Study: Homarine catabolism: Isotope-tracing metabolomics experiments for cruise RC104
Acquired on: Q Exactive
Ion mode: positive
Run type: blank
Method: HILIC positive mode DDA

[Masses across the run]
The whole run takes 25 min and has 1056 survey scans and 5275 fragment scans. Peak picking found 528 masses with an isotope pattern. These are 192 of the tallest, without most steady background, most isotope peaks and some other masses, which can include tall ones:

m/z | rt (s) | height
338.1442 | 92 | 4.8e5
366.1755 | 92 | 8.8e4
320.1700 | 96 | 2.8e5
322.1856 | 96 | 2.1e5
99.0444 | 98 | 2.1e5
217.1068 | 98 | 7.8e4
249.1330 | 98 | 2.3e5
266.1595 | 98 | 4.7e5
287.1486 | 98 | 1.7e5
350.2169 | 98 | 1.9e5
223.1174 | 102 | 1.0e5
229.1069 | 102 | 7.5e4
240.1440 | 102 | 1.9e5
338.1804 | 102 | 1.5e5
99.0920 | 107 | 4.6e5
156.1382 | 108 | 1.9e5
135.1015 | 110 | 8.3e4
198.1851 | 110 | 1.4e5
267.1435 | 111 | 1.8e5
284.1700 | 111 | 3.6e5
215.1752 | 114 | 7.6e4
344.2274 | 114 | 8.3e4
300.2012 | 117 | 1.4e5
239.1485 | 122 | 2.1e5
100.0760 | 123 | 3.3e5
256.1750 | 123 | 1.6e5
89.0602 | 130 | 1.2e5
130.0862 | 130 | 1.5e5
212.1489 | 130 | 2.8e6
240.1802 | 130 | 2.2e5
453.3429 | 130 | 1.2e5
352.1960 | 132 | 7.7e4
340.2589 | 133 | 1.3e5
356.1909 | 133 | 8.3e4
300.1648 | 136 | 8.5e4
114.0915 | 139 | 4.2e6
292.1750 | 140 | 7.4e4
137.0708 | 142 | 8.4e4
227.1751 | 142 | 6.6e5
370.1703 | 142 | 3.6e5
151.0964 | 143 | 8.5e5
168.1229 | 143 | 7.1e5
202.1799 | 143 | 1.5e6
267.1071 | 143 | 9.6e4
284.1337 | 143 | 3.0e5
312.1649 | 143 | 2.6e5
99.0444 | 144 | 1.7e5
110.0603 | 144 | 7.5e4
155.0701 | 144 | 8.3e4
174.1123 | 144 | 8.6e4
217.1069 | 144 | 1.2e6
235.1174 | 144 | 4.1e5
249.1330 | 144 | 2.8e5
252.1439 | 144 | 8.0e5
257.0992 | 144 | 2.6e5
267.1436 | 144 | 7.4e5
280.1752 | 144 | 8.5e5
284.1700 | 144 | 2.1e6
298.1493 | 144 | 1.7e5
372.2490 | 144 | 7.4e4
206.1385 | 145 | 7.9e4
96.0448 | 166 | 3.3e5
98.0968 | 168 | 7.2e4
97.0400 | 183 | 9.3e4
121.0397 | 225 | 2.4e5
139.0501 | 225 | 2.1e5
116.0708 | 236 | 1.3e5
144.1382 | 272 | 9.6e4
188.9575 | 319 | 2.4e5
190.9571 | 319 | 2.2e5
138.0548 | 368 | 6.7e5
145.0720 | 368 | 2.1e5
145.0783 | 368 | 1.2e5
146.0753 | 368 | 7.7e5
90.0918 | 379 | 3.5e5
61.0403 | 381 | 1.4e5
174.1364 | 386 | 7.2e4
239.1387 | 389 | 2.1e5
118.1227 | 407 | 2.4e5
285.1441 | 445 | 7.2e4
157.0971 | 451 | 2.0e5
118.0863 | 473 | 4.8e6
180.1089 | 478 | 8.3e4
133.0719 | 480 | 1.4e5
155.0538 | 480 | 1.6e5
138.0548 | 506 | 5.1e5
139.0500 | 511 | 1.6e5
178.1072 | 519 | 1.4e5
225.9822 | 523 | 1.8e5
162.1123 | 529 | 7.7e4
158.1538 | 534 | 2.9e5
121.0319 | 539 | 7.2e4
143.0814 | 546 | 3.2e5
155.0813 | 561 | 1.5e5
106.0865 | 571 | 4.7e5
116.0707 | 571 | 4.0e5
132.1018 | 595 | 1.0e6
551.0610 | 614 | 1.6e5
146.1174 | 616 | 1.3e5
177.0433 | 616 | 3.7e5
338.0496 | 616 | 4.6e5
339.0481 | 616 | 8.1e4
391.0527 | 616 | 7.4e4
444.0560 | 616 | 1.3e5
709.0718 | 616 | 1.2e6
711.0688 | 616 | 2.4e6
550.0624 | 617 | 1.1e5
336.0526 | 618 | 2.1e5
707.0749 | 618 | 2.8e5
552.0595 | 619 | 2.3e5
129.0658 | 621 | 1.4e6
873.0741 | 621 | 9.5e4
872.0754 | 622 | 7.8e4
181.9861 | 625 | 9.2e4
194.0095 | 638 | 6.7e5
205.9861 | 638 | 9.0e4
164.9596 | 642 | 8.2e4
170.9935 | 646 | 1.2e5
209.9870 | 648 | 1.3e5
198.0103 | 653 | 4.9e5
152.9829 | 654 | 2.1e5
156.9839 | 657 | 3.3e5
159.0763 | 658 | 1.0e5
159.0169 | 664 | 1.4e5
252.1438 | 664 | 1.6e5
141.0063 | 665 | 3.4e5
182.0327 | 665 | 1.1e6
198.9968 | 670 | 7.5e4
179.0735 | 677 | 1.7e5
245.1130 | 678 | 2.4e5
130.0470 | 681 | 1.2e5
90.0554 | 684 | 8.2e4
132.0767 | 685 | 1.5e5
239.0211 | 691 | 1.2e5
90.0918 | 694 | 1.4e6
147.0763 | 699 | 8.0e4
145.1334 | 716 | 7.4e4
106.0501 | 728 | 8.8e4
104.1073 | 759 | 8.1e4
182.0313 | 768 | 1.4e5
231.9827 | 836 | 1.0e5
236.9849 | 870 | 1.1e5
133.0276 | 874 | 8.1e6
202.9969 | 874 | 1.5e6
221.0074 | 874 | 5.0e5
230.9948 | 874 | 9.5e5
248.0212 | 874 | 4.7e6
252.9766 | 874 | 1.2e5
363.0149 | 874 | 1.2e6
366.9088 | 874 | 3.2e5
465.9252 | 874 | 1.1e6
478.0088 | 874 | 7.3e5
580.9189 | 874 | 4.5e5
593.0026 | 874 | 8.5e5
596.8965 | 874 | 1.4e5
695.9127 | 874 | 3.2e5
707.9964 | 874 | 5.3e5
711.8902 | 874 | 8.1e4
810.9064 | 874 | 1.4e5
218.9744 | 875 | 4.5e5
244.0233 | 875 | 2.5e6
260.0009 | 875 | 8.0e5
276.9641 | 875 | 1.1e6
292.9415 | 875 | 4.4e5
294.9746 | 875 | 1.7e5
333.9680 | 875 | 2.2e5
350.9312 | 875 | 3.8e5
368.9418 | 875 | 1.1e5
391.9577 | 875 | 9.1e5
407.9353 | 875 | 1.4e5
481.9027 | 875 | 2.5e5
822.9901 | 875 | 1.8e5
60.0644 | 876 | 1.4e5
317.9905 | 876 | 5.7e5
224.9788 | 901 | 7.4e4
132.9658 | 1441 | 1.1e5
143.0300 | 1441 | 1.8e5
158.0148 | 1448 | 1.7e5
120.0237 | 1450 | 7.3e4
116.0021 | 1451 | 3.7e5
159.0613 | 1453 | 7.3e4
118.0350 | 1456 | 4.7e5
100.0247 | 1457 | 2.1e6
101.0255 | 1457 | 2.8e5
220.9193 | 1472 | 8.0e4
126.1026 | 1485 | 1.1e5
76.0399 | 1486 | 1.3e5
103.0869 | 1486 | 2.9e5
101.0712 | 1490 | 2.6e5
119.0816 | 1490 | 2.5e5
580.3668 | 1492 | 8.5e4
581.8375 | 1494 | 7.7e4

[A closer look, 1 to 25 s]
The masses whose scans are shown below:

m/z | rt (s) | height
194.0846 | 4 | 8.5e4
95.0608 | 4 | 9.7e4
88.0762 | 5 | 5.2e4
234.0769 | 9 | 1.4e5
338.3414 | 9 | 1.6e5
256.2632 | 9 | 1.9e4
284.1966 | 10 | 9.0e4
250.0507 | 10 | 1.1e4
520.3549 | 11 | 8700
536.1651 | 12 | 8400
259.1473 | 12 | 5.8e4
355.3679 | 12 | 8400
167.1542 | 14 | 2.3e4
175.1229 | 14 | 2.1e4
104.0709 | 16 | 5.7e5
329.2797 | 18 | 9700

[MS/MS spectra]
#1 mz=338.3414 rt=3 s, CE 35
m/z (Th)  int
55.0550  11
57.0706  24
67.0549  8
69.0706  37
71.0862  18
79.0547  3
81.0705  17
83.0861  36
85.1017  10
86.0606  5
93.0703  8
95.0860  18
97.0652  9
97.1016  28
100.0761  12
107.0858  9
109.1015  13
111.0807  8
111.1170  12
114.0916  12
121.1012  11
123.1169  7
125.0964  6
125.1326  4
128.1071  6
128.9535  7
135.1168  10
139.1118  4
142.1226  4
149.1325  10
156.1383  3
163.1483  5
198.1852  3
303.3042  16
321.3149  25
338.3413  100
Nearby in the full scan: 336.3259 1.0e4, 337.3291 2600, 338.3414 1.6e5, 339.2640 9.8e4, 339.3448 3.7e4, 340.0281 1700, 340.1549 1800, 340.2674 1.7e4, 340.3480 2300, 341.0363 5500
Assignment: C22H44NO+; most likely C22H43NO as [M+H]+. No structure assigned. Likely class: Fatty Acyls.
Annotated peaks: 55.0550 C4H7+ | 57.0706 C4H9+ | 67.0549 C5H7+ | 69.0706 C5H9+ | 71.0862 C5H11+ | 79.0547 C6H7+ | 81.0705 C6H9+ | 83.0861 C6H11+ | 85.1017 C6H13+ | 86.0606 C4H8NO+ | 93.0703 C7H9+ | 95.0860 C7H11+ | 97.0652 C6H9O+ | 97.1016 C7H13+ | 100.0761 C5H10NO+ | 107.0858 C8H11+ | 109.1015 C8H13+ | 111.0807 C7H11O+ | 111.1170 C8H15+ | 114.0916 C6H12NO+ | 121.1012 C9H13+ | 123.1169 C9H15+ | 125.0964 C8H13O+ | 125.1326 C9H17+ | 128.1071 C7H14NO+ | 135.1168 C10H15+ | 139.1118 C9H15O+ | 142.1226 C8H16NO+ | 149.1325 C11H17+ | 156.1383 C9H18NO+ | 163.1483 C12H19+ | 198.1852 C12H24NO+ | 338.3413 C22H44NO+ precursor

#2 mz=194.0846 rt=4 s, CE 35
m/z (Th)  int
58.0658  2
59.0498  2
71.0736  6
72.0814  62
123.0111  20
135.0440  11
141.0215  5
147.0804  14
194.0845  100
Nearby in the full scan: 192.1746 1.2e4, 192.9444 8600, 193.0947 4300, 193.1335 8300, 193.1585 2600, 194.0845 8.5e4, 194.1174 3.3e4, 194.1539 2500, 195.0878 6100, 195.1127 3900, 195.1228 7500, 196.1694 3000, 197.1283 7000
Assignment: Best ion formula, uncertain: C7H16NO3S+.
Annotated peaks: 72.0814 C4H10N+ | 123.0111 C3H7O3S+ (loss of C4H9N) | 194.0845 C7H16NO3S+ precursor

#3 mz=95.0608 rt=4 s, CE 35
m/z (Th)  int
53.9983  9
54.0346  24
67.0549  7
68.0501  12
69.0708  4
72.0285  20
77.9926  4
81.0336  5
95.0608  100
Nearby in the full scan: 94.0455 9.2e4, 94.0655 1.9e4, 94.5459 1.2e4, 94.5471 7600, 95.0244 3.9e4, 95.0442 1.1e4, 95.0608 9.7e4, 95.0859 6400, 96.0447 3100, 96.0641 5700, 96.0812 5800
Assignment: Precursor loses HCN to 68.0501. Low-mass fragments fit 68.0501 C4H6N+, 67.0549 C5H7+.

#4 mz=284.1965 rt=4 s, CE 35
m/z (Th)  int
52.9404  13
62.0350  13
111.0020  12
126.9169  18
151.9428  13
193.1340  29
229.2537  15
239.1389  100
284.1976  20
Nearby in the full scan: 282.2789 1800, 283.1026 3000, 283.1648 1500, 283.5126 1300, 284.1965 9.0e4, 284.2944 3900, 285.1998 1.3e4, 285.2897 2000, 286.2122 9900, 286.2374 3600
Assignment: Best ion formula, uncertain: C14H26N3O3+. A better scan would help confirm this.
Annotated peaks: 193.1340 C11H17N2O+ (loss of C3H9NO2) | 239.1389 C12H19N2O3+ (loss of C2H7N) | 284.1976 C14H26N3O3+ precursor

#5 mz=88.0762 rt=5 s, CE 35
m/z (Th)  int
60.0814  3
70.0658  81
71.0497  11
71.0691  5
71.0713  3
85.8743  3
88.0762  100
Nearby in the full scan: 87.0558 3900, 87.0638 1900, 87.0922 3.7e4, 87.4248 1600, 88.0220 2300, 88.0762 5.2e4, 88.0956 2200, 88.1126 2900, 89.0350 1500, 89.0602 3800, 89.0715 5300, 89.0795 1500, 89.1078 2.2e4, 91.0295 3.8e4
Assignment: Precursor loses NH3 to 71.0497, H2O to 70.0658. Low-mass fragments fit 71.0497 C4H7O+, 70.0658 C4H8N+.

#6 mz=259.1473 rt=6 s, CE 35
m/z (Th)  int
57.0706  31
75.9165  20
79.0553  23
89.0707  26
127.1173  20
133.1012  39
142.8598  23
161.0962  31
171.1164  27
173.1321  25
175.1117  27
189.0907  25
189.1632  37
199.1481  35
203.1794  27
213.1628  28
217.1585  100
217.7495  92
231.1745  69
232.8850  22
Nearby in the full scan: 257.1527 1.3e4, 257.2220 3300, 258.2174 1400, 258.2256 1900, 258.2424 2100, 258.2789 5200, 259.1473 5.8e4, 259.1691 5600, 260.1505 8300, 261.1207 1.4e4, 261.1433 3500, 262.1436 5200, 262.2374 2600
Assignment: Low-mass fragments fit 133.1012 C10H13+, 89.0707 C3H9N2O+, 57.0706 C4H9+.

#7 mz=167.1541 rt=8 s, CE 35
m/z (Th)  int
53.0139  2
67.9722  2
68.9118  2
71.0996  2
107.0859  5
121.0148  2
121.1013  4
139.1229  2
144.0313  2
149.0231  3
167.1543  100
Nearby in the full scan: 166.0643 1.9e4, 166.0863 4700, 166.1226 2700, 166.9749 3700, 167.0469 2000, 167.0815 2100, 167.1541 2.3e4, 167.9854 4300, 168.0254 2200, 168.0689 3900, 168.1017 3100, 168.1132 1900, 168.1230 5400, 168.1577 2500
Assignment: Best ion formula, uncertain: C10H19N2+.
Ranked candidates for C10H18N2 [M+H]+: (1,3,3-trimethyl-2-bicyclo[2.2.1]heptanylidene)hydrazine, CC12CCC(C1)C(C)(C)C2=NN 0.11 | 2-diazo-1,1,3,3-tetramethylcyclohexane, CC1(C)CCCC(C)(C)C1=[N+]=[N-] 0.03 | not listed 0.86
Annotated peaks: 53.0139 C2HN2+ | 107.0859 C8H11+ (loss of C2H8N2) | 121.1013 C9H13+ (loss of CH6N2) | 139.1229 C8H15N2+ (loss of C2H4) | 167.1543 C10H19N2+ precursor

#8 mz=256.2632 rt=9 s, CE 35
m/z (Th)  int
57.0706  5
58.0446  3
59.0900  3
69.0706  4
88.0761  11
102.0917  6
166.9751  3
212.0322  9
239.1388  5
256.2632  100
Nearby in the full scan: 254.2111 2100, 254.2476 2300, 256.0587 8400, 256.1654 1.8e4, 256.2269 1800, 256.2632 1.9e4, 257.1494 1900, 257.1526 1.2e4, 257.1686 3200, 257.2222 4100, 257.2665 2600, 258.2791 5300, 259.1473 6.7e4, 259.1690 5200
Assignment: Tentatively Palmitamide, CCCCCCCCCCCCCCCC(N)=O or a related isomer (C16H33NO, [M+H]+). The spectrum may be mixed.
Annotated peaks: 57.0706 C4H9+ | 69.0706 C5H9+ | 88.0761 C4H10NO+ | 102.0917 C5H12NO+ | 256.2632 C16H34NO+ precursor

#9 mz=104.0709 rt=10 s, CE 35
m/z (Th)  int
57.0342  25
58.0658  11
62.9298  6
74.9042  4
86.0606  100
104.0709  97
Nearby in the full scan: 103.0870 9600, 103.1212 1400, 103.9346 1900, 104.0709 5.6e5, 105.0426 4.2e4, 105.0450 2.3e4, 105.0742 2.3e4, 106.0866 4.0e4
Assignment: Likely 3-aminoisobutanoic acid, CC(CN)C(=O)O (C4H9NO2, [M+H]+).
Ranked candidates for C4H9NO2 [M+H]+: 3-aminoisobutanoic acid, CC(CN)C(=O)O 0.80 | not listed 0.20
Annotated peaks: 57.0342 C3H5O+ (loss of CH5NO) | 58.0658 C3H8N+ (loss of CH2O2) | 86.0606 C4H8NO+ (loss of H2O) | 104.0709 C4H10NO2+ precursor

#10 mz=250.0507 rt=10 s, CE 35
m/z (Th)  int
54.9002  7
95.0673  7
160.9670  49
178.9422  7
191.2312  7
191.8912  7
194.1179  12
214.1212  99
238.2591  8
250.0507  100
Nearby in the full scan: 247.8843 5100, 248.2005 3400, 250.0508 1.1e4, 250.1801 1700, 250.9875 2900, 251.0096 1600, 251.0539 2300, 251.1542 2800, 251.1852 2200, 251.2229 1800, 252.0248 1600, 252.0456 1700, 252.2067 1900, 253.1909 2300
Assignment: The ion is C7H17KNO4S+. This ion alone may not settle the call.

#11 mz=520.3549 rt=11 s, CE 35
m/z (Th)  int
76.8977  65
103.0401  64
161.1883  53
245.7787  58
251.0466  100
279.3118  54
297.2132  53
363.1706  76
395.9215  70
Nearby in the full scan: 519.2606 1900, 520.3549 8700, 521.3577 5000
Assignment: Best ion formula, uncertain: C30H51NO4P+. A better scan would help confirm this. Some main peaks are unassigned, so the spectrum may be mixed.

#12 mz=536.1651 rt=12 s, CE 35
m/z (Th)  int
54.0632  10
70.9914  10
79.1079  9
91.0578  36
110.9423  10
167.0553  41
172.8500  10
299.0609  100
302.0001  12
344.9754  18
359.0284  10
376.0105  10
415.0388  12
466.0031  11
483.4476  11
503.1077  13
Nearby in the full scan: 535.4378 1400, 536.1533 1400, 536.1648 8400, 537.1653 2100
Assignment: Likely siloxane background ion.

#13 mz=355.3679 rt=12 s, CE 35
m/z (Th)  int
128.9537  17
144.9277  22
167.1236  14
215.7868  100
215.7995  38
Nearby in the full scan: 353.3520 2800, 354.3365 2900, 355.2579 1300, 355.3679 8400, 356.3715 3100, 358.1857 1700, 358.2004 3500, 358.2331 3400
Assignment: The ion is C22H47N2O+. This ion alone may not settle the call. Some main peaks are unassigned, so the spectrum may be mixed.

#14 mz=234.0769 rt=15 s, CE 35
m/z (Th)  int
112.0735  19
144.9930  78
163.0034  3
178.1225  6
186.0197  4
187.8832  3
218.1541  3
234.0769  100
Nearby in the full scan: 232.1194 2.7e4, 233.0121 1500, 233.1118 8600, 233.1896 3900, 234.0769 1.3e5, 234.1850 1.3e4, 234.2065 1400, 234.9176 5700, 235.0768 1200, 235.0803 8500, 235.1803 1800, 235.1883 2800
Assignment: Tentatively C[N+](C)(CCO)CCCS(=O)(=O)[O-] (C7H17NO4S, [M+Na]+). Likely class: Organic sulfonic acids and derivatives.
Ranked candidates for C7H17NO4S [M+Na]+: C[N+](C)(CCO)CCCS(=O)(=O)[O-] 0.54 | not listed 0.46
Annotated peaks: 112.0735 C4H11NNaO+ | 144.9930 C3H6NaO3S+ (loss of C4H11NO) | 234.0769 C7H17NNaO4S+ precursor

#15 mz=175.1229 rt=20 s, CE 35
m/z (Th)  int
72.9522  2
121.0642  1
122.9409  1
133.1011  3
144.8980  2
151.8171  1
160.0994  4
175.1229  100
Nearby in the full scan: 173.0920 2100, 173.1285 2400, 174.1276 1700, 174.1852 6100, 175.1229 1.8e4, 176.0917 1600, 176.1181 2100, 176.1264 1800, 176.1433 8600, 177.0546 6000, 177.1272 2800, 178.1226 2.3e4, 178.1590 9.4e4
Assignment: Best ion formula, uncertain: C11H15N2+.

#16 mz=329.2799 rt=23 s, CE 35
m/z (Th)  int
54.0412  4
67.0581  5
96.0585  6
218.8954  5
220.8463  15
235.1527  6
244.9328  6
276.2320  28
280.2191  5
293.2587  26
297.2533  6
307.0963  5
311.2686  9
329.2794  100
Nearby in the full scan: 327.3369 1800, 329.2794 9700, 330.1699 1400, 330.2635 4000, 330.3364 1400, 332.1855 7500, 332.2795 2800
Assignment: Best ion formula, uncertain: C18H37N2O3+.

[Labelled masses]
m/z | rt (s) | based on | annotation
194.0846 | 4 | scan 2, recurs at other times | tentatively C7H16NO3S+ (perhaps background, or a peak's tail)
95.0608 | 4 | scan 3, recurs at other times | unlabelled (perhaps background, or a peak's tail)
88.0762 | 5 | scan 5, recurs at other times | unlabelled (perhaps background, or a peak's tail)
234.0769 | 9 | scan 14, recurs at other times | tentatively C[N+](C)(CCO)CCCS(=O)(=O)[O-], C7H17NO4S [M+Na]+, usually a lab contaminant (perhaps background, or a peak's tail)
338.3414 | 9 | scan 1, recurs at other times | probably C22H43NO [M+H]+ (perhaps background, or a peak's tail)
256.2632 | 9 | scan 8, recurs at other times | tentatively Palmitamide or an isomer, C16H33NO [M+H]+ (the spectrum may be mixed), usually a lab contaminant (perhaps background, or a peak's tail)
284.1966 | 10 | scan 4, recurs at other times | tentatively C14H26N3O3+ (perhaps background, or a peak's tail)
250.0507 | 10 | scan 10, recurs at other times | probably C7H17KNO4S+ (perhaps background, or a peak's tail)
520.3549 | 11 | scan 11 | tentatively C30H51NO4P+ (the spectrum may be mixed)
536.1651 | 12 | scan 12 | probably a siloxane background ion
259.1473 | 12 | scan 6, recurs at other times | unlabelled (perhaps background, or a peak's tail)
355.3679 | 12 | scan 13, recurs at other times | probably C22H47N2O+ (the spectrum may be mixed) (perhaps background, or a peak's tail)
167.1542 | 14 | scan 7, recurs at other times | tentatively C10H19N2+ (perhaps background, or a peak's tail)
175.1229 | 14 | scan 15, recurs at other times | tentatively C11H15N2+ (perhaps background, or a peak's tail)
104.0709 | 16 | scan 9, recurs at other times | likely 3-aminoisobutanoic acid, C4H9NO2 [M+H]+ (perhaps background, or a peak's tail)
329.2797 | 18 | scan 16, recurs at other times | tentatively C18H37N2O3+ (perhaps background, or a peak's tail)